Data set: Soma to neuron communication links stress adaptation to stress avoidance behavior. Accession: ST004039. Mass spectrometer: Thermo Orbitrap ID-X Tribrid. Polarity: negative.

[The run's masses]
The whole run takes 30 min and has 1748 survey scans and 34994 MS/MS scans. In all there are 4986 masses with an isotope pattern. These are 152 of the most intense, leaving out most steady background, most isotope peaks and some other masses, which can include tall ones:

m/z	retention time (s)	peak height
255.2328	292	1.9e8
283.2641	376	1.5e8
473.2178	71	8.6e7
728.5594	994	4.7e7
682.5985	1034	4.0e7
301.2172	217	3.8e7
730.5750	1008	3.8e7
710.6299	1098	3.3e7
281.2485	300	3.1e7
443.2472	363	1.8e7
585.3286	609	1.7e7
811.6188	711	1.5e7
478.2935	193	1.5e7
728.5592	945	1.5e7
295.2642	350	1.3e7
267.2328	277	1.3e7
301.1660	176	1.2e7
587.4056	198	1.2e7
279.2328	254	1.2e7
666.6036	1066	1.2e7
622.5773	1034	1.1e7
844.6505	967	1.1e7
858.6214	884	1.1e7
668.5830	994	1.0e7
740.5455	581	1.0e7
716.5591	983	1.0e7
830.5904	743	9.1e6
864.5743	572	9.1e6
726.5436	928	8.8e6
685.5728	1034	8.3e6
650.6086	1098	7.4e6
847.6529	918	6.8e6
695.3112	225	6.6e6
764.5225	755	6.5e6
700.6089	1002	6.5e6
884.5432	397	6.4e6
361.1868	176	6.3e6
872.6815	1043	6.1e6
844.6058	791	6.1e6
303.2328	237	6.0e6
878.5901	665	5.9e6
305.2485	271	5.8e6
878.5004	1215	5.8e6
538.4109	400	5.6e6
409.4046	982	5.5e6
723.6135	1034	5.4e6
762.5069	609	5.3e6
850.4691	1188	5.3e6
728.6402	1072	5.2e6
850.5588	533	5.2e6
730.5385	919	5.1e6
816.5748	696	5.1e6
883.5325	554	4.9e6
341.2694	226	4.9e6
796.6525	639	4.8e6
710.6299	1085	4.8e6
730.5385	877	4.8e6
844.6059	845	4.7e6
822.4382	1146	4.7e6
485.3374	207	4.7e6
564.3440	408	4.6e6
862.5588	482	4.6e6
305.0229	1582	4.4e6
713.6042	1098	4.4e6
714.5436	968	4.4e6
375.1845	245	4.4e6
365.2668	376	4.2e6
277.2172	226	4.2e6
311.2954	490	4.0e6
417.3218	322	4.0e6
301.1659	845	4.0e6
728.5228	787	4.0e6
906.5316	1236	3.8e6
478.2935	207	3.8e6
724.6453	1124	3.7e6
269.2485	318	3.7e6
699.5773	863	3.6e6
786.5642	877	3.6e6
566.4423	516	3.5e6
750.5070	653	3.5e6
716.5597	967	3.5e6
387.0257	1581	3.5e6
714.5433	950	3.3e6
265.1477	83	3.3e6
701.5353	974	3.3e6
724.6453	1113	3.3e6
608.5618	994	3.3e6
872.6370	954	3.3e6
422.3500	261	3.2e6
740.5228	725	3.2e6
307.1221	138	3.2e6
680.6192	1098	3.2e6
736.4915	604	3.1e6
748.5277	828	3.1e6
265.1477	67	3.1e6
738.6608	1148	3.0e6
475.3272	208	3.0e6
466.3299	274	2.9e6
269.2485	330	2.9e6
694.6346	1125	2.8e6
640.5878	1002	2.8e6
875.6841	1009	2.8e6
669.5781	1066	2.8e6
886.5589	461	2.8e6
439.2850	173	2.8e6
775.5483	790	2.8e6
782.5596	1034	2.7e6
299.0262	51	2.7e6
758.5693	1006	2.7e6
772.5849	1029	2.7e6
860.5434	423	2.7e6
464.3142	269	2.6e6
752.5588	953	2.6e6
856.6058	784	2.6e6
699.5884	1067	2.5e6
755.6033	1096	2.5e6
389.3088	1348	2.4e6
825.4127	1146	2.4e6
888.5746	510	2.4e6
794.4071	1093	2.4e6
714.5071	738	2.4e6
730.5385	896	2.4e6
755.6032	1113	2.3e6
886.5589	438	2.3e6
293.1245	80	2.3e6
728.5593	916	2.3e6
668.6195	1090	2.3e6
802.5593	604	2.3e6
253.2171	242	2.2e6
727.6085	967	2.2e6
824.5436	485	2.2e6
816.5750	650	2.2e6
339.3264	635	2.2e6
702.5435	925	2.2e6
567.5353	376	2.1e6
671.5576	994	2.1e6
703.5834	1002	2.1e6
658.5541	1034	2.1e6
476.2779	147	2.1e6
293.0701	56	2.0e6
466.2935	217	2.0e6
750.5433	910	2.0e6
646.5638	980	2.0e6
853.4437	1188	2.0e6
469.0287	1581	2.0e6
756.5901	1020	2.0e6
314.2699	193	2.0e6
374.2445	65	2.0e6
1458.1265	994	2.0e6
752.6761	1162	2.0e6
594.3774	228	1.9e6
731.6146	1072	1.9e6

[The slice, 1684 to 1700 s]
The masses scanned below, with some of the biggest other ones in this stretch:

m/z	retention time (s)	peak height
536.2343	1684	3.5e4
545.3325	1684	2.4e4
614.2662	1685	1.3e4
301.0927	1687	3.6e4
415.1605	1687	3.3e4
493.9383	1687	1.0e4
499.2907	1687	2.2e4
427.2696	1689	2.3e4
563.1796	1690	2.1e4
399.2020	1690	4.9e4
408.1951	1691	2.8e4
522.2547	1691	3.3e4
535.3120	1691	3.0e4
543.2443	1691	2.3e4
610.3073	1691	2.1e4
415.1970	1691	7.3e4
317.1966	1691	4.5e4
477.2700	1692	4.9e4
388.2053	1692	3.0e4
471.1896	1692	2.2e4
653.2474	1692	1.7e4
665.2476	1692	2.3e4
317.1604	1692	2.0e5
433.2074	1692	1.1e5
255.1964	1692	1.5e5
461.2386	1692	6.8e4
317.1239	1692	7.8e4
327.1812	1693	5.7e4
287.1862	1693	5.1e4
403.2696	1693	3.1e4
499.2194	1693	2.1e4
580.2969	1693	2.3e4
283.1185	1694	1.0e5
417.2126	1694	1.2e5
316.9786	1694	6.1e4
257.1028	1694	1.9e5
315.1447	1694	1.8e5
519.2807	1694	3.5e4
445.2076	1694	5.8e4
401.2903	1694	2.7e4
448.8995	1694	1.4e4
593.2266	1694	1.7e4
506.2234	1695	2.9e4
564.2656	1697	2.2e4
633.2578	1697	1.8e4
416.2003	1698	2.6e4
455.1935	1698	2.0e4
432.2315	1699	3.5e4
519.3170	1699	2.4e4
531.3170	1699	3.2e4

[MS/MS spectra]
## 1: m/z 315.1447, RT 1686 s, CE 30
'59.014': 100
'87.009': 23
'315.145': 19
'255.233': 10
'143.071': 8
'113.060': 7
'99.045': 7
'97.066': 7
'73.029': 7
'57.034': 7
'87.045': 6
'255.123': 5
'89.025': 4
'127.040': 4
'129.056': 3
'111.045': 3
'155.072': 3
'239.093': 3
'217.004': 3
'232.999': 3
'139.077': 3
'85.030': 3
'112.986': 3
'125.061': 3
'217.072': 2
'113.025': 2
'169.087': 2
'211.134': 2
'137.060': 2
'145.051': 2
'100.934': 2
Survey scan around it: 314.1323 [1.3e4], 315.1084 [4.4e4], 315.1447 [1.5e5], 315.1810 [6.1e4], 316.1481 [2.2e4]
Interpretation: Tentative composition C15H23O7-. Confidence 0.69.
Peaks: 315.145: C15H23O7- precursor; 255.123: C13H19O5- (loss of C2H4O2); 143.071: C7H11O3-; 127.040: C6H7O3-; 113.060: C6H9O2-; 99.045: C5H7O2-; 97.066: C6H9O-; 89.025: C3H5O3-; 87.045: C4H7O2-; 87.009: C3H3O3-; 73.029: C3H5O2-; 59.014: C2H3O2-; 57.034: C3H5O-

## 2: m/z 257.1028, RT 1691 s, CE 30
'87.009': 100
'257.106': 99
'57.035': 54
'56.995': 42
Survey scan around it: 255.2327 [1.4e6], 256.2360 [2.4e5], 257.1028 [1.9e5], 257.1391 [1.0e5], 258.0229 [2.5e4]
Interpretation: Tentative composition C12H17O6-. Confidence 0.90.
Peaks: 87.009: C3H3O3-; 57.035: C3H5O-

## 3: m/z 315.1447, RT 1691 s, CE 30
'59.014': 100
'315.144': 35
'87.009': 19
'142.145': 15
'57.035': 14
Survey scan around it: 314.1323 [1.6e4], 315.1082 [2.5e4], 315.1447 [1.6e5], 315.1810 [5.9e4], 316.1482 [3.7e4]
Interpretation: Tentative composition C15H23O7-. Confidence 0.79.
Peaks: 315.144: C15H23O7- precursor; 87.009: C3H3O3-; 59.014: C2H3O2-; 57.035: C3H5O-

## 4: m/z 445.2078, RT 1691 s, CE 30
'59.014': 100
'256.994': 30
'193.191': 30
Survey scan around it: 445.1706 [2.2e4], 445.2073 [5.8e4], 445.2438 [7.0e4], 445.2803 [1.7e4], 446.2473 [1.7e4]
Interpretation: Tentative composition C21H33O10-. Another ion of the same compound would help confirm this. Confidence 0.85. The spectrum may be mixed.
Peaks: 59.014: C2H3O2-

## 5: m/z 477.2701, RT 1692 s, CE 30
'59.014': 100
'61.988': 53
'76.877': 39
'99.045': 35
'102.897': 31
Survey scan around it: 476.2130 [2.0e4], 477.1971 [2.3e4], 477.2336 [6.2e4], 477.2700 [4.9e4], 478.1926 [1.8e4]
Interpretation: Tentative composition C23H41O10-. Another ion of the same compound would help confirm this. Confidence 0.54. The spectrum may be mixed.
Peaks: 99.045: C5H7O2-; 59.014: C2H3O2-

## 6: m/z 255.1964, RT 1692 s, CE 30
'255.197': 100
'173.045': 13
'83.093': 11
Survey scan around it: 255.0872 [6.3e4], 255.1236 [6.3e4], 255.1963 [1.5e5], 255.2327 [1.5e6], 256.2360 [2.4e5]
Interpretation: Ion formula C15H27O3-; adduct and structure open. This scan alone may not settle the call. The spectrum may be mixed.

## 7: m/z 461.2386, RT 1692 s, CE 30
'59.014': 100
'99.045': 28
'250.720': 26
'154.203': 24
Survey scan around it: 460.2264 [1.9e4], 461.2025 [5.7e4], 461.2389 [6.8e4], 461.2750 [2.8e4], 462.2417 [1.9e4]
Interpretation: Tentative composition C22H37O10-. Confidence 0.89. The spectrum may be mixed.
Peaks: 99.045: C5H7O2-; 59.014: C2H3O2-

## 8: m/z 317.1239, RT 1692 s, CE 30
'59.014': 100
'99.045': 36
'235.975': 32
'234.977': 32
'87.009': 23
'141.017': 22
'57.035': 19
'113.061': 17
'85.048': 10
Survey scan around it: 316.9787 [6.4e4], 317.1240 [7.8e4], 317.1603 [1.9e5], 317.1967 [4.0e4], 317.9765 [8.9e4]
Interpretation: Tentative composition C14H21O8-. Another ion of the same compound would help confirm this. Confidence 0.76. The spectrum may be mixed.
Peaks: 113.061: C6H9O2-; 99.045: C5H7O2-; 87.009: C3H3O3-; 59.014: C2H3O2-; 57.035: C3H5O-

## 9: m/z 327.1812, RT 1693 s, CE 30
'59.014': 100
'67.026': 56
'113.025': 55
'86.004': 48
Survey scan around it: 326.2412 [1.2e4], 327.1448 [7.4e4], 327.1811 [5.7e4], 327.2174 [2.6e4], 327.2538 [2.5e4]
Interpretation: Tentative composition C17H27O6-. Confidence 0.79. The spectrum may be mixed.
Peaks: 113.025: C5H5O3-; 59.014: C2H3O2-

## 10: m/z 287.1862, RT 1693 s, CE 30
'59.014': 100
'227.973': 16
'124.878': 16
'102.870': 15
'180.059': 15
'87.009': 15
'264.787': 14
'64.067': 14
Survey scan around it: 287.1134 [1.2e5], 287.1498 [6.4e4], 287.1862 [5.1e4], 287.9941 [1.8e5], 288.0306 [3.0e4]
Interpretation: Ion formula C15H27O5-; adduct and structure open. This scan alone may not settle the call. Confidence 0.98. The spectrum may be mixed.
Peaks: 87.009: C3H3O3-; 59.014: C2H3O2-

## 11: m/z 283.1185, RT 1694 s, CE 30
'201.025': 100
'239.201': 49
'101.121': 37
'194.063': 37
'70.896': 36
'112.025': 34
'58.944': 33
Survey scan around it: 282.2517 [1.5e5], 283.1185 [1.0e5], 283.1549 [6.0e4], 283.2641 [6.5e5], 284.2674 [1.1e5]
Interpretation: Tentative composition C14H19O6-. This scan alone may not settle the call. The spectrum may be mixed.

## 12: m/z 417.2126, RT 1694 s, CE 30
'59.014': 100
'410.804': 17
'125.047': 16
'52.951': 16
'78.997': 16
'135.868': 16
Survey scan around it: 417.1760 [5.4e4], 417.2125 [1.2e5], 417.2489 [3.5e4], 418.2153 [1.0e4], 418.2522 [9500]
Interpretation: Ion formula C20H33O9-; adduct and structure open. This scan alone may not settle the call. Confidence 0.95.
Peaks: 59.014: C2H3O2-

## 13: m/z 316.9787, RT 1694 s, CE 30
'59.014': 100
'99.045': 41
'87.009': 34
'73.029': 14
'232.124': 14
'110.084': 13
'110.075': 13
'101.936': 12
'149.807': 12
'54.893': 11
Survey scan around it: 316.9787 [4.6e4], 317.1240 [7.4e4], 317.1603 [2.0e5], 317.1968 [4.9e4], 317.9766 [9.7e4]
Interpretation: Reads as salt cluster ion (C2H11O9Na6-). This scan alone may not settle the call. Confidence 0.92. The spectrum may be mixed.

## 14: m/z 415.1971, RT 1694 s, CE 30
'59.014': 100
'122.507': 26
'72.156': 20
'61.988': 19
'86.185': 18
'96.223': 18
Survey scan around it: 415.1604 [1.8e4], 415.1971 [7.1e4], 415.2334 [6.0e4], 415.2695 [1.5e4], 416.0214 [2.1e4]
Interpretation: Tentative composition C20H31O9-. This scan alone may not settle the call. Some main peaks are unassigned, so the spectrum may be mixed. The spectrum may be mixed.

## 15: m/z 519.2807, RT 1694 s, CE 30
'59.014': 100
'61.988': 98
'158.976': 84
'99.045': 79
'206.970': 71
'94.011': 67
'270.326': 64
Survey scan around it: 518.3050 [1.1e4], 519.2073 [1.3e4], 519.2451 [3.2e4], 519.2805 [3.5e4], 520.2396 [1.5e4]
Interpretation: Tentative composition C25H43O11-. Another ion of the same compound would help confirm this. Some main peaks are unassigned, so the spectrum may be mixed. The spectrum may be mixed.

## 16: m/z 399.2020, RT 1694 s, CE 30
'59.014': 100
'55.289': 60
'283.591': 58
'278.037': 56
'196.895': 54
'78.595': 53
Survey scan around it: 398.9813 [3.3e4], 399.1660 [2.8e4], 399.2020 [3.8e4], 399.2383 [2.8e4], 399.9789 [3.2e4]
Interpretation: Tentative composition C20H31O8-. Some main peaks are unassigned, so the spectrum may be mixed. The spectrum may be mixed.

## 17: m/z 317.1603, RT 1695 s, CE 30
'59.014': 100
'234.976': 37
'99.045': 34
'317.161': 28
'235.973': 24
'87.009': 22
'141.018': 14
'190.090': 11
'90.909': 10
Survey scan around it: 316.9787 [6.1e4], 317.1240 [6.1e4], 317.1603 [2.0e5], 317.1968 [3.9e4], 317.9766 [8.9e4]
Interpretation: Ion formula C15H25O7-; adduct and structure open. This scan alone may not settle the call. Confidence 0.95.
Peaks: 317.161: C15H25O7- precursor; 99.045: C5H7O2-; 87.009: C3H3O3-; 59.014: C2H3O2-

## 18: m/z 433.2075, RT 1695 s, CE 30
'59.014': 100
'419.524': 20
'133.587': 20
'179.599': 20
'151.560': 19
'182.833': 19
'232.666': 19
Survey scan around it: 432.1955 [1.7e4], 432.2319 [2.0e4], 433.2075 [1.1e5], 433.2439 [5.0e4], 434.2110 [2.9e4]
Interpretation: Ion formula C20H33O10-; adduct and structure open. This scan alone may not settle the call. Some main peaks are unassigned, so the spectrum may be mixed.

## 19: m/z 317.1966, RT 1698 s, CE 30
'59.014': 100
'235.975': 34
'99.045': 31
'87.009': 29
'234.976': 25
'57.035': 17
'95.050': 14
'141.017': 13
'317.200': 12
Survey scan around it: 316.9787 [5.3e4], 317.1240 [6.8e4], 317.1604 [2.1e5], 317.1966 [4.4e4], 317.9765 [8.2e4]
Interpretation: Tentative composition C16H29O6-. Confidence 0.61. The spectrum may be mixed.
Peaks: 317.200: C16H29O6- precursor; 99.045: C5H7O2-; 95.050: C6H7O-; 87.009: C3H3O3-; 59.014: C2H3O2-; 57.035: C3H5O-

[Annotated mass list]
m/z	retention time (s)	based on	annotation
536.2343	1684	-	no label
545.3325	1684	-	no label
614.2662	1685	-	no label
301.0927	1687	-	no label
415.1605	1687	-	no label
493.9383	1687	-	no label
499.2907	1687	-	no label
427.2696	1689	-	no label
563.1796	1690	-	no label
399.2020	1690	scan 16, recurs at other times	tentatively C20H31O8- (the spectrum may be mixed) (perhaps background, or a peak's tail)
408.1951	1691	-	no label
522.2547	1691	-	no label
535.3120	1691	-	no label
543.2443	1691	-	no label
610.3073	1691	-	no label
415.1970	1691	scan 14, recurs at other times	tentatively C20H31O9- (the spectrum may be mixed) (perhaps background, or a peak's tail)
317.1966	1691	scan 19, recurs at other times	tentatively C16H29O6- (the spectrum may be mixed) (perhaps background, or a peak's tail)
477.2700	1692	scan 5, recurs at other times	tentatively C23H41O10- (the spectrum may be mixed) (perhaps background, or a peak's tail)
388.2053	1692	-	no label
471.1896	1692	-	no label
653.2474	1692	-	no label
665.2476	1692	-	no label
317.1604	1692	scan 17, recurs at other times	probably C15H25O7- (perhaps background, or a peak's tail)
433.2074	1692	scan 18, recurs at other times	probably C20H33O10- (the spectrum may be mixed) (perhaps background, or a peak's tail)
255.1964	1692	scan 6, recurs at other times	probably C15H27O3- (the spectrum may be mixed) (perhaps background, or a peak's tail)
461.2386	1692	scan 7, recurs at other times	tentatively C22H37O10- (the spectrum may be mixed) (perhaps background, or a peak's tail)
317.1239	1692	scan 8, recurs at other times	tentatively C14H21O8- (the spectrum may be mixed) (perhaps background, or a peak's tail)
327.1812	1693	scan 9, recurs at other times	tentatively C17H27O6- (the spectrum may be mixed) (perhaps background, or a peak's tail)
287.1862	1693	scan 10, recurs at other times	probably C15H27O5- (the spectrum may be mixed) (perhaps background, or a peak's tail)
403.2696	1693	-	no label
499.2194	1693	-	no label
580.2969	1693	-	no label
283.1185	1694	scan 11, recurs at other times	tentatively C14H19O6- (the spectrum may be mixed) (perhaps background, or a peak's tail)
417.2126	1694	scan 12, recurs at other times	probably C20H33O9- (perhaps background, or a peak's tail)
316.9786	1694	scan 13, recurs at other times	probably a salt cluster ion (perhaps background, or a peak's tail)
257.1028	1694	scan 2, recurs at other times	tentatively C12H17O6- (perhaps background, or a peak's tail)
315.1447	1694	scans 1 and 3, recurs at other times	tentatively C15H23O7- (perhaps background, or a peak's tail)
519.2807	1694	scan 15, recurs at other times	tentatively C25H43O11- (the spectrum may be mixed) (perhaps background, or a peak's tail)
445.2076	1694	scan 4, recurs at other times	tentatively C21H33O10- (the spectrum may be mixed) (perhaps background, or a peak's tail)
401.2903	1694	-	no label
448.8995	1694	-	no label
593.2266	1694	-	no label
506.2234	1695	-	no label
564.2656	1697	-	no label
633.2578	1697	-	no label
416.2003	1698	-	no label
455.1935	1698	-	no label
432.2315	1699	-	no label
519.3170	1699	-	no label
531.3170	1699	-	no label